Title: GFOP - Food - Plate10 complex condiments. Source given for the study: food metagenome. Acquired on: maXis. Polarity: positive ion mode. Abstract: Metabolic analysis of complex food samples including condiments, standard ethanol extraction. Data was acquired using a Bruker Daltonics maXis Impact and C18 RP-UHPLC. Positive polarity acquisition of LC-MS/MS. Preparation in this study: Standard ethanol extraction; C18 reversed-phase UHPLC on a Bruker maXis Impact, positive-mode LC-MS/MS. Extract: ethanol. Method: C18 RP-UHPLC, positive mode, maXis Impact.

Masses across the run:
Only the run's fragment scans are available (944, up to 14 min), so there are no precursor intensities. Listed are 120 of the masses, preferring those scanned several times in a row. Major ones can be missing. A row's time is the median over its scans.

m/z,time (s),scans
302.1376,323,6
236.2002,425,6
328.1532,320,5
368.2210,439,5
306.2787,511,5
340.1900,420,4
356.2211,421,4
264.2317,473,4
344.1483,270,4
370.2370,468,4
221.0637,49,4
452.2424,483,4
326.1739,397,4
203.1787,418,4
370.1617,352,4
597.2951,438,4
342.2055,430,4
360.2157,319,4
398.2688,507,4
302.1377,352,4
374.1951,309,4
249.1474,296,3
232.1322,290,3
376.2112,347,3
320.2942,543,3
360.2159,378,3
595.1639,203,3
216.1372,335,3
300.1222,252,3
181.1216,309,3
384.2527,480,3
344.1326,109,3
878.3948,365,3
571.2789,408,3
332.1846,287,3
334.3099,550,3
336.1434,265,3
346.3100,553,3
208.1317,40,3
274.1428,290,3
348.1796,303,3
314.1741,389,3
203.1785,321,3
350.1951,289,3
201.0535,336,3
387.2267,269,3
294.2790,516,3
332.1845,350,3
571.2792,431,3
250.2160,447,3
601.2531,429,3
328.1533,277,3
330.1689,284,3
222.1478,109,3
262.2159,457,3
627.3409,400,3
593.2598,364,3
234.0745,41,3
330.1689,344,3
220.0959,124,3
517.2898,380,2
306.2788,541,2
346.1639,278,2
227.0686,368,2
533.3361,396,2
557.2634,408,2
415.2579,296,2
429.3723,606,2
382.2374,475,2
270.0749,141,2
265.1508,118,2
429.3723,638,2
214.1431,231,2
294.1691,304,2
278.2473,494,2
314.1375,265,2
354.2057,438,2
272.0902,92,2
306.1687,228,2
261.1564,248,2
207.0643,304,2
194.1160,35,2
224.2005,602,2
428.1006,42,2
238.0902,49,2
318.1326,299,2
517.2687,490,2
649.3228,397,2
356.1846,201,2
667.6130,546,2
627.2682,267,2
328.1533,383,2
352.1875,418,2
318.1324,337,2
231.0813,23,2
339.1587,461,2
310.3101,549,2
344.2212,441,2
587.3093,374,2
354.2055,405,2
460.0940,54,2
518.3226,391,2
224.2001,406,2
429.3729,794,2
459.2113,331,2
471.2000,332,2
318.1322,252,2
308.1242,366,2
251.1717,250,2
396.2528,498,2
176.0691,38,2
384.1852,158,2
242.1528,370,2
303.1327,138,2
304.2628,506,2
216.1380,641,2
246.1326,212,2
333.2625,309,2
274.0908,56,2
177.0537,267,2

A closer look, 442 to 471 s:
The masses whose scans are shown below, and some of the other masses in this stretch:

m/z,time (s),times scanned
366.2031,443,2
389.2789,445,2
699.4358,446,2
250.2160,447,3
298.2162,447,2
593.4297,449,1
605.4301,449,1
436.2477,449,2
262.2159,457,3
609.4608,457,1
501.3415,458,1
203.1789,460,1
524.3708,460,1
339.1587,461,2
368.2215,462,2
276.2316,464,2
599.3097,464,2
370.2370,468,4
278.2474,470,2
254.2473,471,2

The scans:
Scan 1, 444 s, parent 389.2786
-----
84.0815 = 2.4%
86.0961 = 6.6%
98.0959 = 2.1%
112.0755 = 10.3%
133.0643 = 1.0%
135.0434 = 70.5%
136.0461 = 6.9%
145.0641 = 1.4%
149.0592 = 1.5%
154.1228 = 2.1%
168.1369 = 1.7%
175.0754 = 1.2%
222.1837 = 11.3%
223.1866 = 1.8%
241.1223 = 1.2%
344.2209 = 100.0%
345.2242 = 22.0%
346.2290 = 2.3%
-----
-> C23H37N2O3+; most likely C23H33NO3 as [M+NH4]+. No structure assigned. Estimated probability 0.91. Likely class: Benzodioxoles.
Peak formulas, by exact mass: 344.2209 = C21H30NO3+ loss of C2H7N; 222.1837 = C14H24NO+; 112.0755 = C6H10NO+; 86.0961 = C5H12N+
Candidates for C23H33NO3 [M+NH4]+, with the chance of each: 11-(1,3-benzodioxol-5-yl)-1-piperidin-1-ylundec-10-en-1-one, O=C(CCCCCCCCC=Cc1ccc2c(c1)OCO2)N1CCCCC1 (in silico), p=0.21; other, p=0.79

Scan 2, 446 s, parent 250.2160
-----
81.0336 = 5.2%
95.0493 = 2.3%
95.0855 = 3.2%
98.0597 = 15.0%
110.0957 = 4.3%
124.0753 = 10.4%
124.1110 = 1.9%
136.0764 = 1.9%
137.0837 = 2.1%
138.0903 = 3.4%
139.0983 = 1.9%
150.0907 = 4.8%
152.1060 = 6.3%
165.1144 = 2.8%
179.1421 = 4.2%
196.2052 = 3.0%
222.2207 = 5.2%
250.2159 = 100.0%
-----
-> Ion formula C16H28NO+; adduct and structure open. Estimated probability 1.00.
Peak formulas, by exact mass: 250.2159 = precursor; 222.2207 = C15H28N+ loss of CO; 196.2052 = C13H26N+ loss of C3H2O; 179.1421 = C12H19O+ loss of C4H9N; 165.1144 = C10H15NO+•; 152.1060 = C9H14NO+ loss of C7H14; 150.0907 = C9H12NO+; 138.0903 = C8H12NO+; 137.0837 = C8H11NO+•; 124.1110 = C8H14N+; 124.0753 = C7H10NO+; 110.0957 = C7H12N+; 98.0597 = C5H8NO+; 95.0855 = C7H11+; 95.0493 = C6H7O+; 81.0336 = C5H5O+

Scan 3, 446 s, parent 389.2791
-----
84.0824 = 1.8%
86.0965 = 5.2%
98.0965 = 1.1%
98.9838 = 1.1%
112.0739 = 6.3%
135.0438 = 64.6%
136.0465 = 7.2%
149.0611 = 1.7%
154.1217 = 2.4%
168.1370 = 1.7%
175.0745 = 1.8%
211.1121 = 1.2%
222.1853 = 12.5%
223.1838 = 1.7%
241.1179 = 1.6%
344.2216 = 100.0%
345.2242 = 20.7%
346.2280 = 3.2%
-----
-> C23H37N2O3+; most likely C23H33NO3 as [M+NH4]+. No structure assigned. Estimated probability 0.91. Likely class: Benzodioxoles.
Peak formulas, by exact mass: 344.2216 = C21H30NO3+ loss of C2H7N; 222.1853 = C14H24NO+; 86.0965 = C5H12N+
Candidates for C23H33NO3 [M+NH4]+, with the chance of each: 11-(1,3-benzodioxol-5-yl)-1-piperidin-1-ylundec-10-en-1-one, O=C(CCCCCCCCC=Cc1ccc2c(c1)OCO2)N1CCCCC1 (in silico), p=0.21; other, p=0.79

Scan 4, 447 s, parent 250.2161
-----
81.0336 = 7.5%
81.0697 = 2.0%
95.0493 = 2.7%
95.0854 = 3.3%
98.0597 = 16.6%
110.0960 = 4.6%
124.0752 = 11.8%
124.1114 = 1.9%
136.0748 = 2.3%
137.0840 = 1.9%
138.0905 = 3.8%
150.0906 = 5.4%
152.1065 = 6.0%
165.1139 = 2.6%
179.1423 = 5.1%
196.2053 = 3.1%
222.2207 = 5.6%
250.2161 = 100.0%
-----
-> Ion formula C16H28NO+; adduct and structure open. Estimated probability 1.00.
Peak formulas, by exact mass: 250.2161 = precursor; 222.2207 = C15H28N+ loss of CO; 196.2053 = C13H26N+ loss of C3H2O; 179.1423 = C12H19O+ loss of C4H9N; 165.1139 = C10H15NO+•; 152.1065 = C9H14NO+ loss of C7H14; 150.0906 = C9H12NO+; 138.0905 = C8H12NO+; 136.0748 = C8H10NO+; 124.1114 = C8H14N+; 124.0752 = C7H10NO+; 110.0960 = C7H12N+; 98.0597 = C5H8NO+; 95.0854 = C7H11+; 95.0493 = C6H7O+; 81.0697 = C6H9+; 81.0336 = C5H5O+

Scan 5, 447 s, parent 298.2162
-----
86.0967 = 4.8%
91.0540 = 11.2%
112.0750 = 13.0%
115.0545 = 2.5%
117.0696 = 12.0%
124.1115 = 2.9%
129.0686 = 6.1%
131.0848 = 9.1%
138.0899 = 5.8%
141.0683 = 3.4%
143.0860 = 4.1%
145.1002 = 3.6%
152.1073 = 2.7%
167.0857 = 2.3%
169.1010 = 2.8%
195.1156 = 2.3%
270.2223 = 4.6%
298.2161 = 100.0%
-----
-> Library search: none. Tentative formulas, best first: C20H28NO+ 0.78. The first would be C20H27NO as [M+H]+. Under C20H28NO+: assigned product ions: 195.1156 C15H15+, 169.1010 C13H13+, 167.0857 C13H11+, 145.1002 C11H13+, 141.0683 C11H9+, 138.0899 C8H12NO+, 131.0848 C10H11+, 129.0686 C10H9+, 124.1115 C8H14N+, 117.0696 C9H9+, 115.0545 C9H7+, 112.0750 C6H10NO+, 91.0540 C7H7+, 86.0967 C5H12N+.

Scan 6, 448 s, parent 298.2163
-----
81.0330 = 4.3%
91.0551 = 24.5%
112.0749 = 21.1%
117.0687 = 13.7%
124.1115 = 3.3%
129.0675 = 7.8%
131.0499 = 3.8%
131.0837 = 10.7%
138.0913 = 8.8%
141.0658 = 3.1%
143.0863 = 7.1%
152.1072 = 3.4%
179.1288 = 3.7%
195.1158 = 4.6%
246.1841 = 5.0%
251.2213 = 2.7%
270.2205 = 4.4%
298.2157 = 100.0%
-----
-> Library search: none. No formula scored well. Mass differences fit CO to 270.2205. Fragments with one fitting formula: 152.1072 C9H14NO+, 138.0913 C8H12NO+, 124.1115 C8H14N+, 117.0687 C9H9+.

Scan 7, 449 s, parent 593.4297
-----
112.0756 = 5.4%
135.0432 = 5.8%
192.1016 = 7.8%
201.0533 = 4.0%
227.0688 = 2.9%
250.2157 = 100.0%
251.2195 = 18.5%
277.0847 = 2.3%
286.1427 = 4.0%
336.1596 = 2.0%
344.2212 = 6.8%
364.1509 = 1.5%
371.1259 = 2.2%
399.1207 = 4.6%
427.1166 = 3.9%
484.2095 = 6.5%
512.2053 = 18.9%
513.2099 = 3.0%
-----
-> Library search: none. Tentative formulas, best first: C37H57N2O4+ 0.11. Fragments with one fitting formula: 112.0756 C6H10NO+.

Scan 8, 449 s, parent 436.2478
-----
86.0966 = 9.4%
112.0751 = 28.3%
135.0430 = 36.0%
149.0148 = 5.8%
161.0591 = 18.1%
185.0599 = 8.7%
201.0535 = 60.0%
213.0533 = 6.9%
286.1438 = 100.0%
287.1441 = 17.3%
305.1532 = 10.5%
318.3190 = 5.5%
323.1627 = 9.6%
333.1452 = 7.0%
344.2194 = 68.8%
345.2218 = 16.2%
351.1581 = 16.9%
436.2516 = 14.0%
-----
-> Ion formula C27H34NO4+; adduct and structure open. Estimated probability 0.97.
Peak formulas, by exact mass: 351.1581 = C22H23O4+ loss of C5H11N; 344.2194 = C21H30NO3+ loss of C6H4O; 333.1452 = C22H21O3+; 323.1627 = C21H23O3+; 305.1532 = C21H21O2+; 286.1438 = C17H20NO3+; 213.0533 = C13H9O3+; 201.0535 = C12H9O3+; 185.0599 = C12H9O2+; 161.0591 = C10H9O2+; 112.0751 = C6H10NO+; 86.0966 = C5H12N+

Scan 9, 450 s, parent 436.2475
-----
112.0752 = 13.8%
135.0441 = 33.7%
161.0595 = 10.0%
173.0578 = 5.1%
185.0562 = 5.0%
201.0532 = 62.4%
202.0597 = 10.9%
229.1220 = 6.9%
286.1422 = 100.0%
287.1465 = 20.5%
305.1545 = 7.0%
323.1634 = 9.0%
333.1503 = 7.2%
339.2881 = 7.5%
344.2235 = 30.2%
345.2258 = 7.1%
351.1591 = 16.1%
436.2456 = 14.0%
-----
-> Ion formula C27H34NO4+; adduct and structure open. Estimated probability 0.97.
Peak formulas, by exact mass: 436.2456 = precursor; 351.1591 = C22H23O4+ loss of C5H11N; 323.1634 = C21H23O3+; 286.1422 = C17H20NO3+; 229.1220 = C15H17O2+; 201.0532 = C12H9O3+; 161.0595 = C10H9O2+; 112.0752 = C6H10NO+

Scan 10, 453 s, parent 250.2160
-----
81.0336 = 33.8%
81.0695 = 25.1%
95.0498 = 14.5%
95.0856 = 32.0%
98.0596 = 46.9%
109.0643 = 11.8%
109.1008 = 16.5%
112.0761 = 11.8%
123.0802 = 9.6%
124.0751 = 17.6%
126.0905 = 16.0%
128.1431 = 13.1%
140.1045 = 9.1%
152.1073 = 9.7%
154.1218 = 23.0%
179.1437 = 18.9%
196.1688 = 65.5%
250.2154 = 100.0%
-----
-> Probably FA 12:3 amide of isobutylamine, C16H27NO, as [M+H]+. Estimated probability 0.79.
Peak formulas, by exact mass: 250.2154 = precursor; 196.1688 = C12H22NO+ loss of C4H6; 154.1218 = C9H16NO+ loss of C7H12; 152.1073 = C9H14NO+ loss of C7H14; 128.1431 = C8H18N+; 126.0905 = C7H12NO+; 124.0751 = C7H10NO+; 123.0802 = C8H11O+; 112.0761 = C6H10NO+; 109.1008 = C8H13+; 109.0643 = C7H9O+; 98.0596 = C5H8NO+; 95.0856 = C7H11+; 81.0695 = C6H9+; 81.0336 = C5H5O+

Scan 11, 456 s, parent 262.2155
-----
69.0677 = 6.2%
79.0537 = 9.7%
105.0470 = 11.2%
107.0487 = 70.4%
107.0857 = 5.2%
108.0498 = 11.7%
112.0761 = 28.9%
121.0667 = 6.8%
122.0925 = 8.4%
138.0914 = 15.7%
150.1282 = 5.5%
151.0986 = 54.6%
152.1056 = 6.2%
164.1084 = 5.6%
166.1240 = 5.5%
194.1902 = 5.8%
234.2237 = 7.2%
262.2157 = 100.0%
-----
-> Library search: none. No formula scored well. Fragments with one fitting formula: 138.0914 C8H12NO+, 107.0857 C8H11+, 107.0487 C7H7O+, 79.0537 C6H7+.

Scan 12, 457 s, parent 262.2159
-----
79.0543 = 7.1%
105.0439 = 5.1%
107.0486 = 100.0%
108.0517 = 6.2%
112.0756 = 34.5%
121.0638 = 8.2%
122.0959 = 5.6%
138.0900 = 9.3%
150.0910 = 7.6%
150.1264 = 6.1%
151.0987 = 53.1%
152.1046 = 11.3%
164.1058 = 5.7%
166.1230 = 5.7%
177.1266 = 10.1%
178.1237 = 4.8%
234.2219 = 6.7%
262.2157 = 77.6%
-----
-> Tentatively the lipid FA 12:3 amide of piperidine (C17H27NO, [M+H]+). Estimated probability 0.82.
Peak formulas, by exact mass: 262.2157 = precursor; 177.1266 = C12H17O+ loss of C5H11N; 164.1058 = C10H14NO+ loss of C7H14; 151.0987 = C9H13NO+•; 150.1264 = C10H16N+; 150.0910 = C9H12NO+; 138.0900 = C8H12NO+; 122.0959 = C8H12N+; 121.0638 = C8H9O+; 112.0756 = C6H10NO+; 107.0486 = C7H7O+; 79.0543 = C6H7+

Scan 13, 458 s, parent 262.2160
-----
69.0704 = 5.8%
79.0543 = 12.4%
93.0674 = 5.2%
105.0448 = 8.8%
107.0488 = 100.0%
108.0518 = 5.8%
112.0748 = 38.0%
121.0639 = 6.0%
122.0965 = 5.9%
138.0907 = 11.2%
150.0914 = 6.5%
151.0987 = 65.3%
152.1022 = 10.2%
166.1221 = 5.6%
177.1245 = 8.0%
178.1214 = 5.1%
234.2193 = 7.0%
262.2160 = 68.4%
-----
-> Tentatively the lipid FA 12:3 amide of piperidine (C17H27NO, [M+H]+). Estimated probability 0.82.
Peak formulas, by exact mass: 262.2160 = precursor; 234.2193 = C16H28N+ loss of CO; 178.1214 = C11H16NO+ loss of C6H12; 166.1221 = C10H16NO+ loss of C7H12; 151.0987 = C9H13NO+•; 150.0914 = C9H12NO+; 138.0907 = C8H12NO+; 122.0965 = C8H12N+; 121.0639 = C8H9O+; 112.0748 = C6H10NO+; 107.0488 = C7H7O+; 79.0543 = C6H7+; 69.0704 = C5H9+

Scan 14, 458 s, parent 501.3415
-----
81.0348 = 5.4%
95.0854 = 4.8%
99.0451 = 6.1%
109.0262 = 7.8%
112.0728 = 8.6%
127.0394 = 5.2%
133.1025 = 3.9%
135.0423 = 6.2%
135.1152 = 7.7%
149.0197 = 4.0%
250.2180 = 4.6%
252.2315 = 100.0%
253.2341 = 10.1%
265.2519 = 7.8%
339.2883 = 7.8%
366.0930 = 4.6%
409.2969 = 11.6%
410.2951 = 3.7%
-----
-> Tentative composition C28H45N4O4+. Estimated probability 0.55.
Peak formulas, by exact mass: 409.2969 = C27H39NO2+•; 339.2883 = C21H39O3+; 265.2519 = C18H33O+; 252.2315 = C16H30NO+; 135.1152 = C10H15+; 95.0854 = C7H11+

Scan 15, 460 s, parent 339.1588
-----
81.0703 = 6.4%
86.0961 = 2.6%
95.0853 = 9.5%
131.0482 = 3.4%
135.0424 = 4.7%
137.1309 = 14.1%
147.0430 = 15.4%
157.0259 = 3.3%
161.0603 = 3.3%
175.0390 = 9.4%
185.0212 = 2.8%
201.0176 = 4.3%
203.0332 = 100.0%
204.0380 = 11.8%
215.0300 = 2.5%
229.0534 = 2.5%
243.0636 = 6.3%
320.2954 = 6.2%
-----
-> [M+H]+ of C21H22O4; a weak lead is 8-geranyloxypsoralen, CC(C)=CCCC(C)=CCOc1c2occc2cc2ccc(=O)oc12 or something close to it. Estimated probability 0.70.
Peak formulas, by exact mass: 243.0636 = C14H11O4+ loss of C7H12; 203.0332 = C11H7O4+; 175.0390 = C10H7O3+; 147.0430 = C9H7O2+; 137.1309 = C10H17+; 95.0853 = C7H11+; 81.0703 = C6H9+
Candidates for C21H22O4 [M+H]+, with the chance of each: 8-geranyloxypsoralen, CC(C)=CCCC(C)=CCOc1c2occc2cc2ccc(=O)oc12, p=0.26; CC1=C(COc2c3occc3cc3ccc(=O)oc23)CC(C)(C)CC1, p=0.08; other, p=0.66

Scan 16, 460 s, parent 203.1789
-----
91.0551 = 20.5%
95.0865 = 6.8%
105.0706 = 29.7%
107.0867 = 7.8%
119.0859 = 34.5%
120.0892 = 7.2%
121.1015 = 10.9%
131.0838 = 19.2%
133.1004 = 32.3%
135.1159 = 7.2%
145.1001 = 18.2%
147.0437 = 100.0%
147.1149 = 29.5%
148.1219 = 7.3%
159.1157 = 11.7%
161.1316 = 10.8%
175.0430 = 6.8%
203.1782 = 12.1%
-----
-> Ion formula C15H23+; adduct and structure open. Possibly formed in the source.

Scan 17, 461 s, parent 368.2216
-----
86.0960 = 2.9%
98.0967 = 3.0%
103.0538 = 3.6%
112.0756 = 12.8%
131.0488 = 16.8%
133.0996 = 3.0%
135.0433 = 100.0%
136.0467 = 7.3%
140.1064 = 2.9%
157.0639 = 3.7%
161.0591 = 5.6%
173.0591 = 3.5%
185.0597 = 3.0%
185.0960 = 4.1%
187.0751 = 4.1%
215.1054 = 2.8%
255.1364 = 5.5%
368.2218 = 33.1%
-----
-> Level 3: related to the [M+H]+ ion of Pipernonaline, O=C(C=CCCCCC=Cc1ccc2c(c1)OCO2)N1CCCCC1, with +C2H2 (+26.0157 Da). (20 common, 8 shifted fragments) So [M+H]+ of C23H29NO3. The link is tentative.
Peak formulas, by exact mass: 368.2218 = precursor; 255.1364 = C17H19O2+; 215.1054 = C14H15O2+; 187.0751 = C12H11O2+; 185.0597 = C12H9O2+; 173.0591 = C11H9O2+; 161.0591 = C10H9O2+; 157.0639 = C11H9O+; 133.0996 = C10H13+; 131.0488 = C9H7O+; 112.0756 = C6H10NO+; 103.0538 = C8H7+; 98.0967 = C6H12N+; 86.0960 = C5H12N+

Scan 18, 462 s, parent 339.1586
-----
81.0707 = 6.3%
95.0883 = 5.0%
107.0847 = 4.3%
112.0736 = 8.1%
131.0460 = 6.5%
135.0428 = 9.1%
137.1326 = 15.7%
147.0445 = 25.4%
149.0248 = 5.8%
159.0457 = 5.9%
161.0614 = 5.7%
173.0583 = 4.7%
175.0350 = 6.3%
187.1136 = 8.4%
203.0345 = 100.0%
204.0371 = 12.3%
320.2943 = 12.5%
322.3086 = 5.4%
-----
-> Ion formula C21H23O4+; adduct and structure open.

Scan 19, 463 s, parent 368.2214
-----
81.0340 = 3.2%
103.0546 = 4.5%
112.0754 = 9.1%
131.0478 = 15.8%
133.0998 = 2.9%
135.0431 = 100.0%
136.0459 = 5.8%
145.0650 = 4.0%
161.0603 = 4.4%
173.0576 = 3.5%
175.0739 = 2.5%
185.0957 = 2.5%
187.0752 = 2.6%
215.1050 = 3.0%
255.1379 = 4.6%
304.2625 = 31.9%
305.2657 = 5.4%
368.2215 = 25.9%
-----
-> Ion formula C23H30NO3+; adduct and structure open. Estimated probability 0.99.
Peak formulas, by exact mass: 368.2215 = precursor; 255.1379 = C17H19O2+; 131.0478 = C9H7O+; 112.0754 = C6H10NO+; 103.0546 = C8H7+

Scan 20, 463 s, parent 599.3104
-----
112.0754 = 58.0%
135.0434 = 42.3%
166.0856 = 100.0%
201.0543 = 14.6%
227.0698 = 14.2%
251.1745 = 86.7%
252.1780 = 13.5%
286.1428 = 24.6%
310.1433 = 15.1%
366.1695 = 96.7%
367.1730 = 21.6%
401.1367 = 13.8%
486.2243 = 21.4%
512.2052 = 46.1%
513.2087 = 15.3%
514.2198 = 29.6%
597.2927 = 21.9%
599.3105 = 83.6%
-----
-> C36H43N2O6+; most likely C36H42N2O6 as [M+H]+. No structure assigned. Estimated probability 0.92. Likely class: Benzodioxoles.
Peak formulas, by exact mass: 599.3105 = precursor; 514.2198 = C31H32NO6+ loss of C5H11N; 512.2052 = C31H30NO6+ loss of C5H13N; 486.2243 = C30H32NO5+; 401.1367 = C25H21O5+; 366.1695 = C22H24NO4+; 310.1433 = C19H20NO3+; 286.1428 = C17H20NO3+; 251.1745 = C14H23N2O2+; 227.0698 = C14H11O3+; 201.0543 = C12H9O3+; 166.0856 = C9H12NO2+; 112.0754 = C6H10NO+
Candidates for C36H42N2O6 [M+H]+, with the chance of each: O=C(C1C(C=Cc2ccc3c(c2)OCO3)C(CCC=Cc2ccc3c(c2)OCO3)C1C(=O)N1CCCCC1)N1CCCCC1 (in silico), p=0.11; O=C(C1C=CC(c2ccc3c(c2)OCO3)C(CCC=Cc2ccc3c(c2)OCO3)C1C(=O)N1CCCCC1)N1CCCCC1 (in silico), p=0.04; other, p=0.85

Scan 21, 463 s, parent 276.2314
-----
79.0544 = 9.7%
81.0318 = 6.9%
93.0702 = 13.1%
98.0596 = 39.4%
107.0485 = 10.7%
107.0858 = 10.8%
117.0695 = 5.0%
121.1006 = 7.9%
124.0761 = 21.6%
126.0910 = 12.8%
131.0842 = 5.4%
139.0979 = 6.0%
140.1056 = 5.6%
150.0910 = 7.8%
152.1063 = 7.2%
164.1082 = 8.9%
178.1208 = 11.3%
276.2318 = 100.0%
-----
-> Tentatively the lipid FA 14:3 amide of pyrrolidine (C18H29NO, [M+H]+). Estimated probability 0.75.
Peak formulas, by exact mass: 276.2318 = precursor; 178.1208 = C11H16NO+ loss of C7H14; 152.1063 = C9H14NO+; 150.0910 = C9H12NO+; 140.1056 = C8H14NO+; 131.0842 = C10H11+; 126.0910 = C7H12NO+; 124.0761 = C7H10NO+; 121.1006 = C9H13+; 117.0695 = C9H9+; 107.0858 = C8H11+; 107.0485 = C7H7O+; 98.0596 = C5H8NO+; 93.0702 = C7H9+; 79.0544 = C6H7+

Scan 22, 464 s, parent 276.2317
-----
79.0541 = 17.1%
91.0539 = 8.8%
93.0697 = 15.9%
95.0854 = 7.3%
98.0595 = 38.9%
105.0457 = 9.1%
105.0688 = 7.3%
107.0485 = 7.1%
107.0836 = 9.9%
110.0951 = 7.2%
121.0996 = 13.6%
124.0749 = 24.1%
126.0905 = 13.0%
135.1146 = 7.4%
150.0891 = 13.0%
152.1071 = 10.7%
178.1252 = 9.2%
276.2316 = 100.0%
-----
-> Tentatively the lipid FA 14:3 amide of pyrrolidine (C18H29NO, [M+H]+). Estimated probability 0.75.
Peak formulas, by exact mass: 276.2316 = precursor; 152.1071 = C9H14NO+; 126.0905 = C7H12NO+; 124.0749 = C7H10NO+; 121.0996 = C9H13+; 110.0951 = C7H12N+; 107.0485 = C7H7O+; 105.0688 = C8H9+; 98.0595 = C5H8NO+; 95.0854 = C7H11+; 93.0697 = C7H9+; 91.0539 = C7H7+; 79.0541 = C6H7+

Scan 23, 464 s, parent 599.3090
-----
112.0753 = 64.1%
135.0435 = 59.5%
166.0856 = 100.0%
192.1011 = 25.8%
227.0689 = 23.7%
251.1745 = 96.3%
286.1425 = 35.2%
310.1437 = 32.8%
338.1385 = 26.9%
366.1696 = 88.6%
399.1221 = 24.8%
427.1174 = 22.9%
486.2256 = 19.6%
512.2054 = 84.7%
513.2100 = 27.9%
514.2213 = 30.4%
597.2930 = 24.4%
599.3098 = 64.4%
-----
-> C36H43N2O6+; most likely C36H42N2O6 as [M+H]+. No structure assigned. Estimated probability 0.92.
Peak formulas, by exact mass: 599.3098 = precursor; 514.2213 = C31H32NO6+ loss of C5H11N; 512.2054 = C31H30NO6+ loss of C5H13N; 486.2256 = C30H32NO5+; 427.1174 = C26H19O6+; 399.1221 = C25H19O5+; 366.1696 = C22H24NO4+; 338.1385 = C20H20NO4+; 310.1437 = C19H20NO3+; 286.1425 = C17H20NO3+; 251.1745 = C14H23N2O2+; 227.0689 = C14H11O3+; 192.1011 = C11H14NO2+; 166.0856 = C9H12NO2+; 112.0753 = C6H10NO+
Candidates for C36H42N2O6 [M+H]+, with the chance of each: O=C(C1C(C=Cc2ccc3c(c2)OCO3)C(CCC=Cc2ccc3c(c2)OCO3)C1C(=O)N1CCCCC1)N1CCCCC1 (in silico), p=0.11; O=C(C1C=CC(c2ccc3c(c2)OCO3)C(CCC=Cc2ccc3c(c2)OCO3)C1C(=O)N1CCCCC1)N1CCCCC1 (in silico), p=0.04; other, p=0.85

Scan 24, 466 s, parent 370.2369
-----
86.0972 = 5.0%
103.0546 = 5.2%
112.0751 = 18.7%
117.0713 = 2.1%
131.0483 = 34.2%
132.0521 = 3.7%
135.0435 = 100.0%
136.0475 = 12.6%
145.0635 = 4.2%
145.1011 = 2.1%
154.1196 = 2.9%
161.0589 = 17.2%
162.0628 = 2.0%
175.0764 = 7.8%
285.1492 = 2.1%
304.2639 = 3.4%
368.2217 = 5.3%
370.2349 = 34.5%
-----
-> Ion formula C23H32NO3+; adduct and structure open. Estimated probability 0.99.
Peak formulas, by exact mass: 370.2349 = precursor; 161.0589 = C10H9O2+; 145.0635 = C10H9O+; 131.0483 = C9H7O+; 112.0751 = C6H10NO+; 103.0546 = C8H7+

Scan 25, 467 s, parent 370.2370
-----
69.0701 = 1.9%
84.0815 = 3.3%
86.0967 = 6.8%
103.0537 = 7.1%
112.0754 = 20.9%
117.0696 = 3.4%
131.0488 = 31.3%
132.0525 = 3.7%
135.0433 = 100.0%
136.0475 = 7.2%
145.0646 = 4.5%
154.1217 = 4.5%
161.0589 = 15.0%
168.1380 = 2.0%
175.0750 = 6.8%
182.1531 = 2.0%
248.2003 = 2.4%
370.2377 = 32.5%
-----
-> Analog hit: Piperolein B | O=C(CCCCCCC=Cc1ccc2c(c1)OCO2)N1CCCCC1 | [M+H]+ | delta +26.0157 | +C2H2. (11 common, 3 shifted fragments) Likely C23H31NO3, observed as [M+H]+. The link is tentative.
Peak formulas, by exact mass: 370.2377 = precursor; 175.0750 = C11H11O2+; 161.0589 = C10H9O2+; 154.1217 = C9H16NO+; 145.0646 = C10H9O+; 131.0488 = C9H7O+; 117.0696 = C9H9+; 112.0754 = C6H10NO+; 103.0537 = C8H7+; 86.0967 = C5H12N+; 69.0701 = C5H9+

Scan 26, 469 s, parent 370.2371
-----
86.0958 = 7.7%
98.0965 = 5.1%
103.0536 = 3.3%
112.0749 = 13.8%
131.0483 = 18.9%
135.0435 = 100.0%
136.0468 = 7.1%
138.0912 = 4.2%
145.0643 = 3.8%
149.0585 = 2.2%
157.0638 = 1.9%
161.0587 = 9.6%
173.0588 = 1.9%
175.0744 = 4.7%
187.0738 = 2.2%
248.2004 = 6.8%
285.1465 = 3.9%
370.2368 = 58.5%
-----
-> [M+H]+ of C23H31NO3; best candidate, uncertain: O=C(C=CCCCCCCC=Cc1ccc2c(c1)OCO2)N1CCCCC1. Estimated probability 0.59.
Peak formulas, by exact mass: 370.2368 = precursor; 248.2004 = C16H26NO+; 175.0744 = C11H11O2+; 161.0587 = C10H9O2+; 138.0912 = C8H12NO+; 131.0483 = C9H7O+; 112.0749 = C6H10NO+; 98.0965 = C6H12N+; 86.0958 = C5H12N+
Candidates for C23H31NO3 [M+H]+, with the chance of each: O=C(C=CCCCCCCC=Cc1ccc2c(c1)OCO2)N1CCCCC1, p=0.59; other, p=0.41

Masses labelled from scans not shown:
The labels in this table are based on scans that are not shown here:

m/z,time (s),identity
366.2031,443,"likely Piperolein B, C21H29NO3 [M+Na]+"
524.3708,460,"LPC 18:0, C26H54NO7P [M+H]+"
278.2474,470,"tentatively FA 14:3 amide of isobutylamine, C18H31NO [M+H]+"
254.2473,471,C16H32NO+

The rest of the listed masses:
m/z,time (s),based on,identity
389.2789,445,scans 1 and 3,probably C23H33NO3 [M+NH4]+
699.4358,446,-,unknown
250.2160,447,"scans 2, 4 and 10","likely FA 12:3 amide of isobutylamine, C16H27NO [M+H]+"
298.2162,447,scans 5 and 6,unknown
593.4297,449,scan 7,unknown
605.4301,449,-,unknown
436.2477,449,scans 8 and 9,C27H34NO4+
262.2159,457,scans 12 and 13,"tentatively FA 12:3 amide of piperidine, C17H27NO [M+H]+"
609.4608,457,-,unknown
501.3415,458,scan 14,tentatively C28H45N4O4+
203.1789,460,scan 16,probably C15H23+
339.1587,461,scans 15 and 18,"tentatively 8-geranyloxypsoralen or an isomer, C21H22O4 [M+H]+"
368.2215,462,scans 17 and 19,probably C23H29NO3 [M+H]+
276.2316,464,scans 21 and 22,"tentatively FA 14:3 amide of pyrrolidine, C18H29NO [M+H]+"
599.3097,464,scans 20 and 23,probably C36H42N2O6 [M+H]+
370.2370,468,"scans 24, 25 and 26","tentatively O=C(C=CCCCCCCC=Cc1ccc2c(c1)OCO2)N1CCCCC1, C23H31NO3 [M+H]+"